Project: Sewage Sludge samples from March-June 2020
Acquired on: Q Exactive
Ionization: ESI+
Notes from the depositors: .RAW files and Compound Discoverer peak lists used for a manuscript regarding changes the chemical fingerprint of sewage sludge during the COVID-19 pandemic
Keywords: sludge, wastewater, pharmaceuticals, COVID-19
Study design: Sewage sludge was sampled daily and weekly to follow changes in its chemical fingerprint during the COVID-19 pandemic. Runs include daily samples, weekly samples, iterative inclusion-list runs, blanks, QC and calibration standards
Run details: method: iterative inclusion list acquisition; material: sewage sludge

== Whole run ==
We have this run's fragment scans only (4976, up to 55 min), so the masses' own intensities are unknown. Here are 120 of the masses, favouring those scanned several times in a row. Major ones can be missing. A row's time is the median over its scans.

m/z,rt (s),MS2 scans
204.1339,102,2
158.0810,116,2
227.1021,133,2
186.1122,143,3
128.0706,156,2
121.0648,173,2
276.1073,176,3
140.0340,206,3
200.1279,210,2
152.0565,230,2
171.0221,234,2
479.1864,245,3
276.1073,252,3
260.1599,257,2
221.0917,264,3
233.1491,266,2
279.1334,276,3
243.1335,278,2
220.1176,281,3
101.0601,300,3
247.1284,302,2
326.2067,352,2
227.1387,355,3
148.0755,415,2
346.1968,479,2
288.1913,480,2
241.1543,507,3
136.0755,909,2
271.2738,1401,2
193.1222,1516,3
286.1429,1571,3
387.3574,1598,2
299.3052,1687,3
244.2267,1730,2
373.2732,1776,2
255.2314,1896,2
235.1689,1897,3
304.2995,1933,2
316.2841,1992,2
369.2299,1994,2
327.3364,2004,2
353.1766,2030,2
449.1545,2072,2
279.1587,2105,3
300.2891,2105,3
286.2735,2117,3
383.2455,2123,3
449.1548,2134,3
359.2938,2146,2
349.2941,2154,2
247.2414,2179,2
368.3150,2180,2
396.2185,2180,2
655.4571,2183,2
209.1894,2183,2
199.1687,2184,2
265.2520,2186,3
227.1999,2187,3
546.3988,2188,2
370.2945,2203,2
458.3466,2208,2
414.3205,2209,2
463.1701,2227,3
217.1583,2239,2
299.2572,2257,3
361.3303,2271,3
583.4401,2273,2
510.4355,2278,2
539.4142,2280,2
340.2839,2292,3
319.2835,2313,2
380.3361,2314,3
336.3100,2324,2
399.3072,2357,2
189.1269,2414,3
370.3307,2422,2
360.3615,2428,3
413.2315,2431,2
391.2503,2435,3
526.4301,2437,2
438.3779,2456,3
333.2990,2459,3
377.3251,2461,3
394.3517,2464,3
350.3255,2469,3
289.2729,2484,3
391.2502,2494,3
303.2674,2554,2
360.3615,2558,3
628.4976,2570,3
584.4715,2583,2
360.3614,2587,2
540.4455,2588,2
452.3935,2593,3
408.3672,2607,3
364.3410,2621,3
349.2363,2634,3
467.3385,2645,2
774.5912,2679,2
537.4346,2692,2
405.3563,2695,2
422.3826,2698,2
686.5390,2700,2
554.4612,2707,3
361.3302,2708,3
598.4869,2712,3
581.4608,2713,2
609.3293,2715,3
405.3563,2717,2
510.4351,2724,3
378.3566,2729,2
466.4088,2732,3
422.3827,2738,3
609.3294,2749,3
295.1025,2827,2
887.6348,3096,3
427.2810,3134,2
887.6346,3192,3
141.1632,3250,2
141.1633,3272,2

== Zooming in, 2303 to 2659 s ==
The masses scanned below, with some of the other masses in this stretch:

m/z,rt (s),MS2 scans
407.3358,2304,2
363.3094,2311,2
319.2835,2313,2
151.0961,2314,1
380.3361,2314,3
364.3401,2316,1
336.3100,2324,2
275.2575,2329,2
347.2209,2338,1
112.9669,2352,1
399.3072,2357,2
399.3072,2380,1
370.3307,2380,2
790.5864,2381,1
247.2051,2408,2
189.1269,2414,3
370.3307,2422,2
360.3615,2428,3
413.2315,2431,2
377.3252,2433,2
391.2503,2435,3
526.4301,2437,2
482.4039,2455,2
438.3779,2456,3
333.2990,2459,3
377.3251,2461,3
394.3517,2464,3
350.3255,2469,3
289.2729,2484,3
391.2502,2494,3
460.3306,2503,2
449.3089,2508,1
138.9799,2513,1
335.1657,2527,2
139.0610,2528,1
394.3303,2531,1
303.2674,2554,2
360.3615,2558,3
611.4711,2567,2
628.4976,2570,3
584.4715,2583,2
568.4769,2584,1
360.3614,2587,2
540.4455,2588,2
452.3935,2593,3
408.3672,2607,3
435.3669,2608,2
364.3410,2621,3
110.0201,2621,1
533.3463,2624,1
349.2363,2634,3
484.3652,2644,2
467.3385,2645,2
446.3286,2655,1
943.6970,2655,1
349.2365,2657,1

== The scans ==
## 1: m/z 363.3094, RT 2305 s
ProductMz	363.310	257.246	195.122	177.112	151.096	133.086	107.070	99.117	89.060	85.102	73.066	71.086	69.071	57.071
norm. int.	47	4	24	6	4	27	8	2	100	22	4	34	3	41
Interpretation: Neutral formula C20H42O5 ([M+H]+); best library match 3,6,9,12-Tetraoxatetracosan-1-ol, SMILES CCCCCCCCCCCCOCCOCCOCCOCCO. The spectrum does not place double bonds or branches.
Peak assignments: 57.071 = C4H9+; 69.071 = C5H9+; 71.086 = C5H11+; 73.066 = C4H9O+; 85.102 = C6H13+; 99.117 = C7H15+; 107.070 = C4H11O3+; 151.096 = C6H15O4+; 195.122 = C8H19O5+; 363.310 = precursor

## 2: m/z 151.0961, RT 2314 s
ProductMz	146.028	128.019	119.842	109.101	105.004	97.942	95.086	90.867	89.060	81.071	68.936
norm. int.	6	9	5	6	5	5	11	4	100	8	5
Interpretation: Likely Triethylene glycol, OCCOCCOCCO (C6H14O4, [M+H]+). Class: Organooxygen compounds. A better scan would help confirm this.
Possible structures for C6H14O4 [M+H]+ (probability): Triethylene glycol, OCCOCCOCCO: 71%; not listed: 29%
Peak assignments: 89.060 = C4H9O2+ from *CCOCCO

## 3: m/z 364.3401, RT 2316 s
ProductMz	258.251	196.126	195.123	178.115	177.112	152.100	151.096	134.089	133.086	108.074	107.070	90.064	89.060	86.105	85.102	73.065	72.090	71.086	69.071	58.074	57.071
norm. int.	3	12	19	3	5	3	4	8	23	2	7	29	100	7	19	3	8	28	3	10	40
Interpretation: Tentatively 2-[2-(2-tetradecoxyethoxy)ethoxy]ethanol, CCCCCCCCCCCCCCOCCOCCOCCO or a related isomer (C20H42O4, [M+NH4]+). Class: Organooxygen compounds.
Peak assignments: 57.071 = C4H9+; 71.086 = C5H11+; 85.102 = C6H13+; 107.070 = C4H11O3+

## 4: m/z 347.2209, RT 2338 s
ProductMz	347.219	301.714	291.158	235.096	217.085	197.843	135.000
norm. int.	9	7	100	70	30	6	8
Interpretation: The ion is C21H31O4+. A better scan would help confirm this.

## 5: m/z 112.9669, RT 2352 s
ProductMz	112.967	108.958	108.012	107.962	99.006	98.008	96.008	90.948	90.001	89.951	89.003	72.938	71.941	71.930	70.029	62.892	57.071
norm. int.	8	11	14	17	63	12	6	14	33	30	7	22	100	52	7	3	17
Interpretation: Likely inorganic or metal-containing ion. A better scan would help confirm this.

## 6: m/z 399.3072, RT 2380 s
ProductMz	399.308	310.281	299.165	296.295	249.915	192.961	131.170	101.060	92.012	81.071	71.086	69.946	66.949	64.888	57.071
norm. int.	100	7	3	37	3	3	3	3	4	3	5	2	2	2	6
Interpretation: The ion is C21H44NaO5+. This ion alone may not settle the call.

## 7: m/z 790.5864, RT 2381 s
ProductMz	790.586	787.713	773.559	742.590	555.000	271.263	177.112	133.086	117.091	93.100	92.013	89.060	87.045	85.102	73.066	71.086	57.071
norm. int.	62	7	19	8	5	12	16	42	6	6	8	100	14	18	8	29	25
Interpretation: Ion C39H84NO14+, likely [M+NH4]+ of C39H80O14; structure open.
Possible structures for C39H80O14 [M+NH4]+ (probability): CCCCCCCCCCCCCOCCOCCOCCOCCOCCOCCOCCOCCOCCOCCOCCOCCOCCO: 26%; CC(C)CCCCCCCCCCOCCOCCOCCOCCOCCOCCOCCOCCOCCOCCOCCOCCOCCO: 5%; not listed: 69%
Peak assignments: 57.071 = C4H9+; 71.086 = C5H11+; 73.066 = C4H9O+; 85.102 = C6H13+; 87.045 = C4H7O2+; 89.060 = C4H9O2+; 117.091 = C6H13O2+; 133.086 = C6H13O3+; 177.112 = C8H17O4+; 271.263 = C17H35O2+; 790.586 = precursor

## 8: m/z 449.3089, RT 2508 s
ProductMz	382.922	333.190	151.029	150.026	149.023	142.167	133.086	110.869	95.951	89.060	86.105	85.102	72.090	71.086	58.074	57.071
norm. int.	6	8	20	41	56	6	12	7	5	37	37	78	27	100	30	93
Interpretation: By mass alone: 89.060 C4H9O2+, 85.102 C6H13+. Often a marker: 89.060 (polyethylene glycol unit); isomers are possible.

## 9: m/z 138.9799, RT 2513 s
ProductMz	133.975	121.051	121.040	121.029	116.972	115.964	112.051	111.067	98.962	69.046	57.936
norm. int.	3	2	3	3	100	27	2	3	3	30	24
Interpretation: Likely inorganic or metal-containing ion.

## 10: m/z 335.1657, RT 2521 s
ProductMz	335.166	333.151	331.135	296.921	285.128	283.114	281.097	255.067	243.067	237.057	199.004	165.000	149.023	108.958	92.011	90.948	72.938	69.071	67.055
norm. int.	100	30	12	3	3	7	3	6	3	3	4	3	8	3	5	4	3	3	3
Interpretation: By mass alone: 149.023 C8H5O3+, 67.055 C5H7+. Often a marker: 149.023 (phthalate); isomers are possible.

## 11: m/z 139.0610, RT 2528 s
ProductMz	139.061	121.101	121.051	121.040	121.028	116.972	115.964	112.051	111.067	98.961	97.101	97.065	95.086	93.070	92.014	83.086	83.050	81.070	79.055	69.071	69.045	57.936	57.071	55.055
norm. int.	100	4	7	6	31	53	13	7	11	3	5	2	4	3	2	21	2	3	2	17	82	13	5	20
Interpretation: Mass differences fit CO to 111.067. By mass alone: 121.051 C5H5N4+, 112.051 C4H6N3O+, 111.067 C4H7N4+.

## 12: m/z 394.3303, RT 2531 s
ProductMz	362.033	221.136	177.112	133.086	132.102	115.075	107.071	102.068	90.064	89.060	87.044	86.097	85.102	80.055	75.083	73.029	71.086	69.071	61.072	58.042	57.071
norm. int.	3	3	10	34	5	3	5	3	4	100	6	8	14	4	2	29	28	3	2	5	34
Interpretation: Best ion formula, uncertain: C24H44NO3+. A better scan would help confirm this.
Peak assignments: 57.071 = C4H9+; 71.086 = C5H11+; 73.029 = C3H5O2+; 85.102 = C6H13+; 86.097 = C5H12N+; 87.044 = C4H7O2+; 107.071 = C4H11O3+; 132.102 = C6H14NO2+

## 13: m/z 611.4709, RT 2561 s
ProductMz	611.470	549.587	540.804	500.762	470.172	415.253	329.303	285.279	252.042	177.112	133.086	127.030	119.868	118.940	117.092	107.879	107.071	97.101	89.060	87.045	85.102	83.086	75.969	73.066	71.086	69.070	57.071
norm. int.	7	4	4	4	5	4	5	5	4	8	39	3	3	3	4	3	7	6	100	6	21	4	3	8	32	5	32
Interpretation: Tentatively CCCCCCCCCCCCCCOCCOCCOCCOCCOCCOCCOCCOCCOCCO or a related isomer (C32H66O10, [M+H]+).
Peak assignments: 57.071 = C4H9+; 69.070 = C5H9+; 71.086 = C5H11+; 73.066 = C4H9O+; 85.102 = C6H13+; 87.045 = C4H7O2+; 89.060 = C4H9O2+; 97.101 = C7H13+; 107.071 = C4H11O3+; 117.092 = C6H13O2+; 133.086 = C6H13O3+; 177.112 = C8H17O4+; 285.279 = C18H37O2+; 611.470 = precursor

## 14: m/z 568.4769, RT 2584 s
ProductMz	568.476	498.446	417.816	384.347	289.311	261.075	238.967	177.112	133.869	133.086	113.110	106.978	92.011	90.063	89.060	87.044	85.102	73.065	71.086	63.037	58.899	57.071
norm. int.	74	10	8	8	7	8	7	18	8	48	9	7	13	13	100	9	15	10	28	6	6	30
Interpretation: Tentatively CCCCCCCCCCCCCCCCOCCOCCOCCOCCOCCOCCOCCO or a related isomer (C30H62O8, [M+NH4]+). Class: Organooxygen compounds.
Peak assignments: 57.071 = C4H9+; 71.086 = C5H11+; 73.065 = C4H9O+; 85.102 = C6H13+; 87.044 = C4H7O2+; 568.476 = precursor

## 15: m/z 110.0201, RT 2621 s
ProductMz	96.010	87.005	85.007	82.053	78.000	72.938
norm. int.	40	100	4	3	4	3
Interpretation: Likely inorganic or metal-containing ion.

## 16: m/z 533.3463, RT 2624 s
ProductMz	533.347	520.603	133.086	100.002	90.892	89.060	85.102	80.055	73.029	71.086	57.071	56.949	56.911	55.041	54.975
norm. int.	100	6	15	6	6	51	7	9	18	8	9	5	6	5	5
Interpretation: Best ion formula, uncertain: C31H49O7+.
Peak assignments: 57.071 = C4H9+; 71.086 = C5H11+; 73.029 = C3H5O2+; 85.102 = C6H13+; 533.347 = precursor

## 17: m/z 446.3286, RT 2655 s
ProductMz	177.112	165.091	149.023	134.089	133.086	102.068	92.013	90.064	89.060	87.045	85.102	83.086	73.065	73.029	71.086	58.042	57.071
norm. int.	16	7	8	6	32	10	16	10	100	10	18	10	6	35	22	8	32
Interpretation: By mass alone: 133.086 C6H13O3+, 89.060 C4H9O2+, 87.045 C4H7O2+, 85.102 C6H13+, 83.086 C6H11+, 73.065 C4H9O+. Often a marker: 133.086 (polyethylene glycol unit), 89.060 (polyethylene glycol unit); isomers are possible.

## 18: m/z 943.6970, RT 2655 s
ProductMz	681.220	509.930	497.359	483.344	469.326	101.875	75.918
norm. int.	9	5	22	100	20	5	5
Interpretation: The ion is C58H96NaO8+. This ion alone may not settle the call.

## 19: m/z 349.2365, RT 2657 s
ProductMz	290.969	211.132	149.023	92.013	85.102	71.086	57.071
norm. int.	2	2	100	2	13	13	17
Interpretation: Tentatively 2-O-(8-methylnonyl) 1-O-propyl benzene-1,2-dicarboxylate, CCCOC(=O)c1ccccc1C(=O)OCCCCCCCC(C)C or a related isomer (C21H32O4, [M+H]+). Class: Benzene and substituted derivatives.
Peak assignments: 57.071 = C4H9+; 71.086 = C5H11+; 85.102 = C6H13+; 149.023 = C8H5O3+

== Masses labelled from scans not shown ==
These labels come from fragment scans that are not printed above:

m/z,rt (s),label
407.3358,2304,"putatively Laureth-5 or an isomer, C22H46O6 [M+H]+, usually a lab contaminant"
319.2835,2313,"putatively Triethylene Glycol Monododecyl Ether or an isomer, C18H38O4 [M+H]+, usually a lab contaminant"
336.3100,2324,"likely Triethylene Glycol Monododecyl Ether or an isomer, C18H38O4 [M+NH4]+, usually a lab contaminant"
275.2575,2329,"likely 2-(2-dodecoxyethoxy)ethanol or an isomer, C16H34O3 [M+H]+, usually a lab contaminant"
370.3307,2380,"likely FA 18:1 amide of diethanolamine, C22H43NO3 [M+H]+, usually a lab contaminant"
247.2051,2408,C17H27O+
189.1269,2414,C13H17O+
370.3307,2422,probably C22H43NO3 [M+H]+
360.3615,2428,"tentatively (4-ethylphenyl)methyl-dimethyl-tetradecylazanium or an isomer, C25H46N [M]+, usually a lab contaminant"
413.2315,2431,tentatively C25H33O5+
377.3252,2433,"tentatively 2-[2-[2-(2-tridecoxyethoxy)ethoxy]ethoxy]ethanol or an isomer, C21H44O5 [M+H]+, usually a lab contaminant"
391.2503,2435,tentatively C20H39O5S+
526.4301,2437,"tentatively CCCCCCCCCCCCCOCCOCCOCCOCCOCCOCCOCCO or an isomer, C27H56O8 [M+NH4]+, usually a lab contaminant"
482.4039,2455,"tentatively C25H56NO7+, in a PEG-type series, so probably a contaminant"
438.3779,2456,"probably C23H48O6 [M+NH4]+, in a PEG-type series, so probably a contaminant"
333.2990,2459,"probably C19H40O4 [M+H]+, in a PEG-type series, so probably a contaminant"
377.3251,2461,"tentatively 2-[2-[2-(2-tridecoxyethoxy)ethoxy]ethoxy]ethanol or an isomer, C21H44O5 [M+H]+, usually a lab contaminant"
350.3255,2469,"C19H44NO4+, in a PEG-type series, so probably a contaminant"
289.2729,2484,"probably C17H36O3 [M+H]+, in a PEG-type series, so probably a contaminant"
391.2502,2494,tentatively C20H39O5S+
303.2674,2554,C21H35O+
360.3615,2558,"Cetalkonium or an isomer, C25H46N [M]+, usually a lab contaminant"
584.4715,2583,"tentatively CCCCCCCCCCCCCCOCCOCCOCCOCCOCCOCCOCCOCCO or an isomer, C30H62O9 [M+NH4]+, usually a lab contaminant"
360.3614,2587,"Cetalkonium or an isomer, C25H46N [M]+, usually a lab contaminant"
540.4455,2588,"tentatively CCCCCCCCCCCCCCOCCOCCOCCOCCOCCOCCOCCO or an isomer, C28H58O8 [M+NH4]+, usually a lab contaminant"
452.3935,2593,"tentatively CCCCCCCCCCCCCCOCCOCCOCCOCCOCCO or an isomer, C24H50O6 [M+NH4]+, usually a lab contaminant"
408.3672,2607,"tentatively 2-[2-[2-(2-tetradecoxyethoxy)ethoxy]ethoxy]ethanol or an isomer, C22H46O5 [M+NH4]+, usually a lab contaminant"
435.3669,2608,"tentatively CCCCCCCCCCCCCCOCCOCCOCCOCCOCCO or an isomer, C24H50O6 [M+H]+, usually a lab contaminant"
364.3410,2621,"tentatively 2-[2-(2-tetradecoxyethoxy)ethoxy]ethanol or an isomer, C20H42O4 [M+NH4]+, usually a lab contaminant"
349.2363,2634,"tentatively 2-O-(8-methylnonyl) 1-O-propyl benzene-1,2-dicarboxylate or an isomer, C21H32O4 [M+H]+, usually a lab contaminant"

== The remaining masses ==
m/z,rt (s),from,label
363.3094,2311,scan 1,"putatively 3,6,9,12-Tetraoxatetracosan-1-ol or an isomer, C20H42O5 [M+H]+, usually a lab contaminant"
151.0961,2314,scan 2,"likely Triethylene glycol, C6H14O4 [M+H]+, usually a lab contaminant"
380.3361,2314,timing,"probably [M+NH4]+ of the molecule that gives 363.3094 (putatively 3,6,9,12-Tetraoxatetracosan-1-ol or an isomer), usually a lab contaminant"
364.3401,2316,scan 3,"tentatively 2-[2-(2-tetradecoxyethoxy)ethoxy]ethanol or an isomer, C20H42O4 [M+NH4]+, usually a lab contaminant"
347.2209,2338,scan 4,probably C21H31O4+
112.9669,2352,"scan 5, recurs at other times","probably an inorganic or metal-containing ion (perhaps background, or a peak's tail)"
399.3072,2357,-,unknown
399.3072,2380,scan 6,probably C21H44NaO5+
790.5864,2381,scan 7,probably C39H80O14 [M+NH4]+
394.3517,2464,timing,"probably [M+NH4]+ of the molecule that gives 377.3251 (C21H44O5), usually a lab contaminant"
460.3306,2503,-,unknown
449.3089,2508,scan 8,unknown
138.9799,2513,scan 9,probably an inorganic or metal-containing ion
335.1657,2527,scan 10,unknown
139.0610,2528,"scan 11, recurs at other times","unknown (perhaps background, or a peak's tail)"
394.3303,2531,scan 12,tentatively C24H44NO3+
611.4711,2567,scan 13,"tentatively CCCCCCCCCCCCCCOCCOCCOCCOCCOCCOCCOCCOCCOCCO or an isomer, C32H66O10 [M+H]+, usually a lab contaminant"
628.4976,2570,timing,"probably [M+NH4]+ of the molecule that gives 611.4711 (tentatively CCCCCCCCCCCCCCOCCOCCOCCOCCOCCOCCOCCOCCOCCO or an isomer), usually a lab contaminant"
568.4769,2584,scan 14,"tentatively CCCCCCCCCCCCCCCCOCCOCCOCCOCCOCCOCCOCCO or an isomer, C30H62O8 [M+NH4]+, usually a lab contaminant"
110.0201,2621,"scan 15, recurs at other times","probably an inorganic or metal-containing ion (perhaps background, or a peak's tail)"
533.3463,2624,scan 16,tentatively C31H49O7+
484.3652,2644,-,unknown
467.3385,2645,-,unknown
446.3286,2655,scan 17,unknown
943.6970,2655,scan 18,probably C58H96NaO8+
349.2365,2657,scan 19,"tentatively 2-O-(8-methylnonyl) 1-O-propyl benzene-1,2-dicarboxylate or an isomer, C21H32O4 [M+H]+, usually a lab contaminant"

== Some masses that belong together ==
- At 2311 s, 2 masses probably come from one molecule, putatively 3,6,9,12-Tetraoxatetracosan-1-ol or an isomer (C20H42O5), usually a lab contaminant: 363.3094 [M+H]+ and 380.3361 [M+NH4]+.
- At 2461 s, 2 masses probably come from one molecule, tentatively 2-[2-[2-(2-tridecoxyethoxy)ethoxy]ethoxy]ethanol or an isomer (C21H44O5), usually a lab contaminant: 377.3251 [M+H]+ and 394.3517 [M+NH4]+.
- At 2567 s, 2 masses probably come from one molecule, tentatively CCCCCCCCCCCCCCOCCOCCOCCOCCOCCOCCOCCOCCOCCO or an isomer (C32H66O10), usually a lab contaminant: 611.4711 [M+H]+ and 628.4976 [M+NH4]+.